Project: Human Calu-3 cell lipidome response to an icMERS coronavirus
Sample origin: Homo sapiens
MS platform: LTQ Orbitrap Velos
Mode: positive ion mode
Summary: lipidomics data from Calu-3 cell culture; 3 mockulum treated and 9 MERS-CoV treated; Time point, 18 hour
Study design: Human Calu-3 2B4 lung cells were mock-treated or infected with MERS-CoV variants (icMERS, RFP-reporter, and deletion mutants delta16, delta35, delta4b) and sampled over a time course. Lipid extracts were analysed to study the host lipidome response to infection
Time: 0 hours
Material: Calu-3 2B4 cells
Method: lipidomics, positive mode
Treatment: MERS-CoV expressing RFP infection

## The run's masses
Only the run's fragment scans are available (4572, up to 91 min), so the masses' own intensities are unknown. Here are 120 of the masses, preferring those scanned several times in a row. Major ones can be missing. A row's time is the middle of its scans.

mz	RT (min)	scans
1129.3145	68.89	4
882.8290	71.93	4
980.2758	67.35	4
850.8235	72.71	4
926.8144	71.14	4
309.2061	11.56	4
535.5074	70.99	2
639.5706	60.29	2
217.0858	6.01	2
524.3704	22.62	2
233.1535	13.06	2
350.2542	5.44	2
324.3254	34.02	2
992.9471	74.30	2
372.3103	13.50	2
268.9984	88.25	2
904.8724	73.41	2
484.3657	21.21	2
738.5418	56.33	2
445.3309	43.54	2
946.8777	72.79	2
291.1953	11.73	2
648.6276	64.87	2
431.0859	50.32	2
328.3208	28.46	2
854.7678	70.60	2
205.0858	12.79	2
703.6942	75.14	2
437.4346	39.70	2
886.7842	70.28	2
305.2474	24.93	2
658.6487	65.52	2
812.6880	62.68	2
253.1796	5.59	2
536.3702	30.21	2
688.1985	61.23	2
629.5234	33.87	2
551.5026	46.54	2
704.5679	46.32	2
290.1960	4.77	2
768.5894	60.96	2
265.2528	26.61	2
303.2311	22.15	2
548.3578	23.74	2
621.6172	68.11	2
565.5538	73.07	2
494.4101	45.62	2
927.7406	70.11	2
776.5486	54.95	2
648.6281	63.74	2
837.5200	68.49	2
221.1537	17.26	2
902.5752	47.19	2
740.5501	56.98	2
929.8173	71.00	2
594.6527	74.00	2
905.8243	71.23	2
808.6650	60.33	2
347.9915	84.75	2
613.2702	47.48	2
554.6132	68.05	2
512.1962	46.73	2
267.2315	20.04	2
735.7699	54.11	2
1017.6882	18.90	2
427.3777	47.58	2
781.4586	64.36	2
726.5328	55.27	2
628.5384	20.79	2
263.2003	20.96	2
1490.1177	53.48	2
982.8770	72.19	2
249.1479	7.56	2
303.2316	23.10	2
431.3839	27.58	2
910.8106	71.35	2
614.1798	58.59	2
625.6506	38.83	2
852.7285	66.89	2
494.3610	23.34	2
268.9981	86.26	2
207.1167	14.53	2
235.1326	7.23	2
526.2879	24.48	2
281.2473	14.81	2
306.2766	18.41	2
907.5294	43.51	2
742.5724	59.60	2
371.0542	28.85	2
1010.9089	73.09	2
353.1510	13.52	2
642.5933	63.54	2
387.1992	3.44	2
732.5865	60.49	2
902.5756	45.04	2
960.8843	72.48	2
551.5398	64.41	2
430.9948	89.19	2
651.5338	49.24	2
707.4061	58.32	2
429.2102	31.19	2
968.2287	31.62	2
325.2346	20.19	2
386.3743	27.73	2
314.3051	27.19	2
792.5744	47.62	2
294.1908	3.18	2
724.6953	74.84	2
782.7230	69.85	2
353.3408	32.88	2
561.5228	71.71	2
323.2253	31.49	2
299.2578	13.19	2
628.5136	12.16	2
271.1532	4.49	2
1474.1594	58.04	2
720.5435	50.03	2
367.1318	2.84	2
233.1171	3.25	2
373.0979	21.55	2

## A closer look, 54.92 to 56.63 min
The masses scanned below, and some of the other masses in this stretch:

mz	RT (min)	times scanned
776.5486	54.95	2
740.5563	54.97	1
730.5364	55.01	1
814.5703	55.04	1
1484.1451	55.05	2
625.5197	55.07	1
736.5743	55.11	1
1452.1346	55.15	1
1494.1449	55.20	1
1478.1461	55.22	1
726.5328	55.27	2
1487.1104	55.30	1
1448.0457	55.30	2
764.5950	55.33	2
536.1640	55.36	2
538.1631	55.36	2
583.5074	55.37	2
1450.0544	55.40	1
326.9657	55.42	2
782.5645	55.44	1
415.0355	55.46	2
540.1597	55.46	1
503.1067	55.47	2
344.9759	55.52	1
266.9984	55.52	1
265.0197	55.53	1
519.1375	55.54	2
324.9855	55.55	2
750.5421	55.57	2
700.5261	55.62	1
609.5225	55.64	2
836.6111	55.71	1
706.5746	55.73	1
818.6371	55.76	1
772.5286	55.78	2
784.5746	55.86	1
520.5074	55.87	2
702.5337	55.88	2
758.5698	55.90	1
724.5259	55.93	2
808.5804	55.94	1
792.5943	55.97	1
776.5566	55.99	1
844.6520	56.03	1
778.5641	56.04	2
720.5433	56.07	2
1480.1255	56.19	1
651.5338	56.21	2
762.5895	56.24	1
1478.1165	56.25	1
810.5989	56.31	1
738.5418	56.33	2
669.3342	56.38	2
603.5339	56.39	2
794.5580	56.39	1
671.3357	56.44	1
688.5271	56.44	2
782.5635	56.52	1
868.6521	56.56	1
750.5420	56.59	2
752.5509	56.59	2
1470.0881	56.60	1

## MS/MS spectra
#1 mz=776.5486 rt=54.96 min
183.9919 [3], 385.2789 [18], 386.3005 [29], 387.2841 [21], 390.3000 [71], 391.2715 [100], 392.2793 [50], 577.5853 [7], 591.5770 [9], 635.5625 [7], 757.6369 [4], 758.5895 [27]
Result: Ion formula probably C45H77NO7P+. What was isolated is the M+2 isotope of that ion. Confidence 0.75.

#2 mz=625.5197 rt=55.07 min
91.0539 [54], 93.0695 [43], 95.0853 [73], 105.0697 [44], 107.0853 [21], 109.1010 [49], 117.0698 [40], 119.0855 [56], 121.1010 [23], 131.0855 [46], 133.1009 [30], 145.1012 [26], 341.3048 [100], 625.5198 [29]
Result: Ion formula probably C41H69O4+.
Fragment ions: m/z 625.5198 C41H69O4+ precursor; m/z 341.3048 C21H41O3+; m/z 145.1012 C11H13+; m/z 133.1009 C10H13+; m/z 131.0855 C10H11+; m/z 121.1010 C9H13+; m/z 119.0855 C9H11+; m/z 117.0698 C9H9+; m/z 109.1010 C8H13+; m/z 107.0853 C8H11+; m/z 105.0697 C8H9+; m/z 95.0853 C7H11+; m/z 93.0695 C7H9+; m/z 91.0539 C7H7+

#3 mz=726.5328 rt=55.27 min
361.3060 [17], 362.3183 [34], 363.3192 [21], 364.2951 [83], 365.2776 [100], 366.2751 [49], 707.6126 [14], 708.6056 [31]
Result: Ion formula probably C41H75NO7P+. What was isolated is the M+2 isotope of that ion.

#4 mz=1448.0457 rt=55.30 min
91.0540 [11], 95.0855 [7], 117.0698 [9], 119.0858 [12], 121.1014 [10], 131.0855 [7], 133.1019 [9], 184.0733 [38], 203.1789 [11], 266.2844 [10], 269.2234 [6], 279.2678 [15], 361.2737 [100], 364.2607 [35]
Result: Tentatively the lipid PE O-36:5 (C41H74NO7P, [2M+H]+). Another ion of the same compound would help confirm this. Confidence 0.51.
Fragment ions: m/z 364.2607 C18H39NO4P+; m/z 361.2737 C23H37O3+; m/z 279.2678 C19H35O+; m/z 266.2844 C18H36N+; m/z 203.1789 C15H23+; m/z 184.0733 C5H15NO4P+; m/z 133.1019 C10H13+; m/z 131.0855 C10H11+; m/z 121.1014 C9H13+; m/z 119.0858 C9H11+; m/z 117.0698 C9H9+; m/z 95.0855 C7H11+; m/z 91.0540 C7H7+

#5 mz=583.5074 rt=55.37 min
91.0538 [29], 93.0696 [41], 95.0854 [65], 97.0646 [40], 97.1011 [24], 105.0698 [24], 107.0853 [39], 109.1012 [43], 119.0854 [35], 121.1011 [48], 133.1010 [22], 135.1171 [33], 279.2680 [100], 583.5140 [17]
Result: Ion formula probably C39H67O3+. Confidence 0.51.
Fragment ions: m/z 583.5140 C39H67O3+ precursor; m/z 279.2680 C19H35O+; m/z 135.1171 C10H15+; m/z 133.1010 C10H13+; m/z 121.1011 C9H13+; m/z 119.0854 C9H11+; m/z 109.1012 C8H13+; m/z 107.0853 C8H11+; m/z 105.0698 C8H9+; m/z 97.1011 C7H13+; m/z 97.0646 C6H9O+; m/z 95.0854 C7H11+; m/z 93.0696 C7H9+; m/z 91.0538 C7H7+

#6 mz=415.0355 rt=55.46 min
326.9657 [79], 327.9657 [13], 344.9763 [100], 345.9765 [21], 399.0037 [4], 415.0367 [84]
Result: Reads as inorganic or metal-containing ion. Confidence 0.80.

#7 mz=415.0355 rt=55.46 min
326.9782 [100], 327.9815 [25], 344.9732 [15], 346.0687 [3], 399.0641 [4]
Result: Reads as inorganic or metal-containing ion. This scan alone may not settle the call. Confidence 0.78.

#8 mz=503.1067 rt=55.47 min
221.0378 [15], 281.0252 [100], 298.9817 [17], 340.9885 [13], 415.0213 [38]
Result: Reads as siloxane background ion. This scan alone may not settle the call. Confidence 0.93.

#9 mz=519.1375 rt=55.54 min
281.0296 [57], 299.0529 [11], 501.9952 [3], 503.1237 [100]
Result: Reads as siloxane background ion. This scan alone may not settle the call. Confidence 0.93.

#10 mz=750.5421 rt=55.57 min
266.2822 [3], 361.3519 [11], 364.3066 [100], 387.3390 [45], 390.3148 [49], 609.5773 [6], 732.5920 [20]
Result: Ion formula probably C43H77NO7P+. This scan alone may not settle the call.

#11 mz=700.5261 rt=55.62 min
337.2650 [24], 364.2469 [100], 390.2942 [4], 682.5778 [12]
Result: Ion formula C39H75NO7P+; adduct and structure open. This scan alone may not settle the call. Confidence 0.93.
Fragment ions: m/z 364.2469 C21H34NO4+

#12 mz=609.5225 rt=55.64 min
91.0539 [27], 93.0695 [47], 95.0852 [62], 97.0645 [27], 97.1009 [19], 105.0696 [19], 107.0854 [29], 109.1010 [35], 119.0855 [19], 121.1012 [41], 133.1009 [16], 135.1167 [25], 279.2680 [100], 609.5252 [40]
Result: Candidate ion formulas, none certain: C41H69O3+, score 0.85. The first would be C41H68O3 as [M+H]+. Under C41H69O3+: fragments: 279.2680 C19H35O+, 135.1167 C10H15+, 133.1009 C10H13+, 121.1012 C9H13+, 119.0855 C9H11+, 109.1010 C8H13+, 107.0854 C8H11+, 105.0696 C8H9+, 97.1009 C7H13+, 97.0645 C6H9O+, 95.0852 C7H11+, 93.0695 C7H9+, 91.0539 C7H7+.

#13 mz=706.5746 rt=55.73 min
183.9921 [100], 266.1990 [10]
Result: Ion formula probably C39H81NO7P+. This scan alone may not settle the call.

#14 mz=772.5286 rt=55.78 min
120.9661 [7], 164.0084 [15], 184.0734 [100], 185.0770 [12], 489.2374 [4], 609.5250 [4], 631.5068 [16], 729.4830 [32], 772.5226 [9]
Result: Ion formula probably C43H76NNaO7P+. Confidence 0.76.
Fragment ions: m/z 772.5226 C43H76NNaO7P+ precursor; m/z 729.4830 C41H71NaO7P+; m/z 609.5250 C41H69O3+; m/z 164.0084 C2H8NNaO4P+

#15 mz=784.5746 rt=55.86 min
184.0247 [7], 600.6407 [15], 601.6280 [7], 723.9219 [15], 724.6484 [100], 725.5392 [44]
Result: Ion formula probably C42H82NNaO8P+. What was isolated is the M+2 isotope of that ion.

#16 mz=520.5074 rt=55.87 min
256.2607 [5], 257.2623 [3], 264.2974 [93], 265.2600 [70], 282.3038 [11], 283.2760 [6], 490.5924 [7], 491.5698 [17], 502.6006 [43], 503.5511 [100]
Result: Ion formula C34H66NO2+; adduct and structure open. This scan alone may not settle the call. Some main peaks are unassigned, so the spectrum may be mixed.

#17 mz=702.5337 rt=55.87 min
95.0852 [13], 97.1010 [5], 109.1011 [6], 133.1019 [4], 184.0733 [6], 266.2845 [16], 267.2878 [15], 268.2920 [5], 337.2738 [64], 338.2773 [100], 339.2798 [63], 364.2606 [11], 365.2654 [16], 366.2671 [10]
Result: Ion formula probably C39H75NO7P+. What was isolated is the M+2 isotope of that ion. Confidence 0.82.

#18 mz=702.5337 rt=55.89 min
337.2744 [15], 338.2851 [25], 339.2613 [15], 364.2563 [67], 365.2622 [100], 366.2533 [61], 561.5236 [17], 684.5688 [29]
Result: Ion formula probably C39H75NO7P+. What was isolated is the M+2 isotope of that ion.

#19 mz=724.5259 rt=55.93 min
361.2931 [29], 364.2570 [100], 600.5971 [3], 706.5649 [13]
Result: Ion formula probably C41H75NO7P+. Some main peaks are unassigned, so the spectrum may be mixed.

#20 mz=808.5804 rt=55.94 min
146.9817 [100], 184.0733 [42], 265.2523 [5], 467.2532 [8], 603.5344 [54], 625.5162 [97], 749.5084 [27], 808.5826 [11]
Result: Tentatively the lipid PC 36:2 (C44H84NO8P, [M+Na]+). This scan alone may not settle the call. Confidence 0.64.
Fragment ions: m/z 808.5826 C44H84NNaO8P+ precursor; m/z 749.5084 C41H75NaO8P+; m/z 467.2532 C23H41NaO6P+; m/z 265.2523 C18H33O+; m/z 146.9817 C2H5NaO4P+

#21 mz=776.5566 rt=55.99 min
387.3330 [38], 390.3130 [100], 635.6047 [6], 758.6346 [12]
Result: Tentatively the lipid PE 40:5 (C45H80NO8P, [M+H-H2O]+). This scan alone may not settle the call. Confidence 0.67.
Fragment ions: m/z 390.3130 C21H45NO3P+

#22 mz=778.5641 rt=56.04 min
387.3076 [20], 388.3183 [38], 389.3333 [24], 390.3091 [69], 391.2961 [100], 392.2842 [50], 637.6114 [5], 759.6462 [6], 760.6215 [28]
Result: Ion formula probably C45H79NO7P+. What was isolated is the M+2 isotope of that ion. Confidence 0.59.

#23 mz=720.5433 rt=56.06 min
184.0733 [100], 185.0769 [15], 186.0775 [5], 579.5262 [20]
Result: Ion formula probably C39H77NO8P+. What was isolated is the M+2 isotope of that ion. Confidence 0.53.

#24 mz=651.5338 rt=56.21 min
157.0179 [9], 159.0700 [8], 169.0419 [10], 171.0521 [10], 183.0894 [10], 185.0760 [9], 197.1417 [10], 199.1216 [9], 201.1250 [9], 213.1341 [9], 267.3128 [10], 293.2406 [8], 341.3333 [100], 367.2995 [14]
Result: Ion formula C43H71O4+; adduct and structure open. This scan alone may not settle the call. Some main peaks are unassigned, so the spectrum may be mixed.

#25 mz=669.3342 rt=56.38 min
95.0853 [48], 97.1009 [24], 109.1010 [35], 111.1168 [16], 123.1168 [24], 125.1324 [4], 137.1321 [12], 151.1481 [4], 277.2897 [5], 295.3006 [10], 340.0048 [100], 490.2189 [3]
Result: By mass alone: 137.1321 C10H17+, 123.1168 C9H15+, 111.1168 C8H15+, 109.1010 C8H13+, 97.1009 C7H13+, 95.0853 C7H11+. Candidate ion formulas, none certain: C34H50N2NaO10+, score 0.22.

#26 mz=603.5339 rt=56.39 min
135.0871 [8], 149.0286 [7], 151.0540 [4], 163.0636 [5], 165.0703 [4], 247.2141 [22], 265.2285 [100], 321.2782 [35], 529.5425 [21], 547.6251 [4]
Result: Ion formula probably C39H71O4+. This scan alone may not settle the call.

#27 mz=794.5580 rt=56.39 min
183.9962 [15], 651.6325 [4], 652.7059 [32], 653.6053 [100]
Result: Ion formula probably C45H79NO8P+. What was isolated is the M+2 isotope of that ion.

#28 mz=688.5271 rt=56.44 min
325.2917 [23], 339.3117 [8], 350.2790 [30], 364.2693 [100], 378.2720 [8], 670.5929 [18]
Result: Ion formula probably C38H75NO7P+.

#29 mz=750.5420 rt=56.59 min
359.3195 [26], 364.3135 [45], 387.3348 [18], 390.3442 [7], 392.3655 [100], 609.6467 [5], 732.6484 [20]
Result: Ion formula probably C43H77NO7P+. This scan alone may not settle the call. Confidence 0.75.
Fragment ions: m/z 359.3195 C24H41NO+•

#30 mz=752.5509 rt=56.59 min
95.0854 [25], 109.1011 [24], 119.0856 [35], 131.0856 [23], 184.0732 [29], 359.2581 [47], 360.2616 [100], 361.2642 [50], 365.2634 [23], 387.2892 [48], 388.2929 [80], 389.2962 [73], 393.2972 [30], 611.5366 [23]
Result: By mass alone: 131.0856 C10H11+, 119.0856 C9H11+, 109.1011 C8H13+, 95.0854 C7H11+.

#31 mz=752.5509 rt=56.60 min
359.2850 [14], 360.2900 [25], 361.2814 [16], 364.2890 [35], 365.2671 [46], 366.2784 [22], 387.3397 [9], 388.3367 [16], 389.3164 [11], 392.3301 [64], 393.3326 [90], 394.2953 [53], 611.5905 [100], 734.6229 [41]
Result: Ion formula probably C43H77NO7P+. What was isolated is the M+2 isotope of that ion. Confidence 0.64.

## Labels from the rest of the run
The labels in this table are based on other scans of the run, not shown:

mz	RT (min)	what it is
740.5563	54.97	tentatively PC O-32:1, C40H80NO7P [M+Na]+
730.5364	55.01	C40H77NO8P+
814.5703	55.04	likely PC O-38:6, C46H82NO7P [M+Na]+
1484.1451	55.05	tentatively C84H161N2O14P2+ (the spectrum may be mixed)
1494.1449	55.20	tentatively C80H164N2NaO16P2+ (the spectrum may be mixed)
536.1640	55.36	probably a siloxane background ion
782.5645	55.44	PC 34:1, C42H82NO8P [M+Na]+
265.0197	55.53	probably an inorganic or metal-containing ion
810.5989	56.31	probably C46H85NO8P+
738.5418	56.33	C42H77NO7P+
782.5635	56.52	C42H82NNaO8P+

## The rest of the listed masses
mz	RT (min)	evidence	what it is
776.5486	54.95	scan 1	perhaps an isotope peak of C45H77NO7P+
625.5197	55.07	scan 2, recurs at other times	tentatively C41H69O4+ (perhaps background, or a peak's tail)
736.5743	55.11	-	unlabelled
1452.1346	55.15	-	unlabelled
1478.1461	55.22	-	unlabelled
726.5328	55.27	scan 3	perhaps an isotope peak of C41H75NO7P+
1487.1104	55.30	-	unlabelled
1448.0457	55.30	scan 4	tentatively PE O-36:5, C41H74NO7P [2M+H]+
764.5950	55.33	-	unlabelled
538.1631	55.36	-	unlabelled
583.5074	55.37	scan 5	tentatively C39H67O3+
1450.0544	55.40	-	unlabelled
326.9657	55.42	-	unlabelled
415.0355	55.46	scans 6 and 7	probably an inorganic or metal-containing ion
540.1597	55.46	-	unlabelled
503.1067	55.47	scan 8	probably a siloxane background ion
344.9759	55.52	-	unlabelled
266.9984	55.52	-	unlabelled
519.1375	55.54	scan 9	probably a siloxane background ion
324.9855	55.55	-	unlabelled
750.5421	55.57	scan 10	tentatively C43H77NO7P+
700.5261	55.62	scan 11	probably C39H75NO7P+
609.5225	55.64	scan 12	unlabelled
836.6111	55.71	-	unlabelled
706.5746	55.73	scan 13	tentatively C39H81NO7P+
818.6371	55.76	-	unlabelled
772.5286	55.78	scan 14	tentatively C43H76NNaO7P+
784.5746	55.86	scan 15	perhaps an isotope peak of C42H82NNaO8P+
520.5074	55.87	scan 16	probably C34H66NO2+ (the spectrum may be mixed)
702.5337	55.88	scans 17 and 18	perhaps an isotope peak of C39H75NO7P+
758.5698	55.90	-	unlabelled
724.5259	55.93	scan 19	tentatively C41H75NO7P+ (the spectrum may be mixed)
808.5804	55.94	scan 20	tentatively PC 36:2, C44H84NO8P [M+Na]+
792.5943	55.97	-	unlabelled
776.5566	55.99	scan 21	tentatively PE 40:5, C45H80NO8P [M+H-H2O]+
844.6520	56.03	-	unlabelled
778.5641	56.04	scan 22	perhaps an isotope peak of C45H79NO7P+
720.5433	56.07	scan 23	perhaps an isotope peak of C39H77NO8P+
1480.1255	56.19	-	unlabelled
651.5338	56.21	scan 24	probably C43H71O4+ (the spectrum may be mixed)
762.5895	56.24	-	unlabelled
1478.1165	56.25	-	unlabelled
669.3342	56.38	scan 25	unlabelled
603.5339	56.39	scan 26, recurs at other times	tentatively C39H71O4+ (perhaps background, or a peak's tail)
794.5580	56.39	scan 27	perhaps an isotope peak of C45H79NO8P+
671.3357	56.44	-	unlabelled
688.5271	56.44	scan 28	tentatively C38H75NO7P+
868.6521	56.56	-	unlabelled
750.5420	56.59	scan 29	tentatively C43H77NO7P+
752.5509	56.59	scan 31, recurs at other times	perhaps an isotope peak of C43H77NO7P+ (perhaps background, or a peak's tail)
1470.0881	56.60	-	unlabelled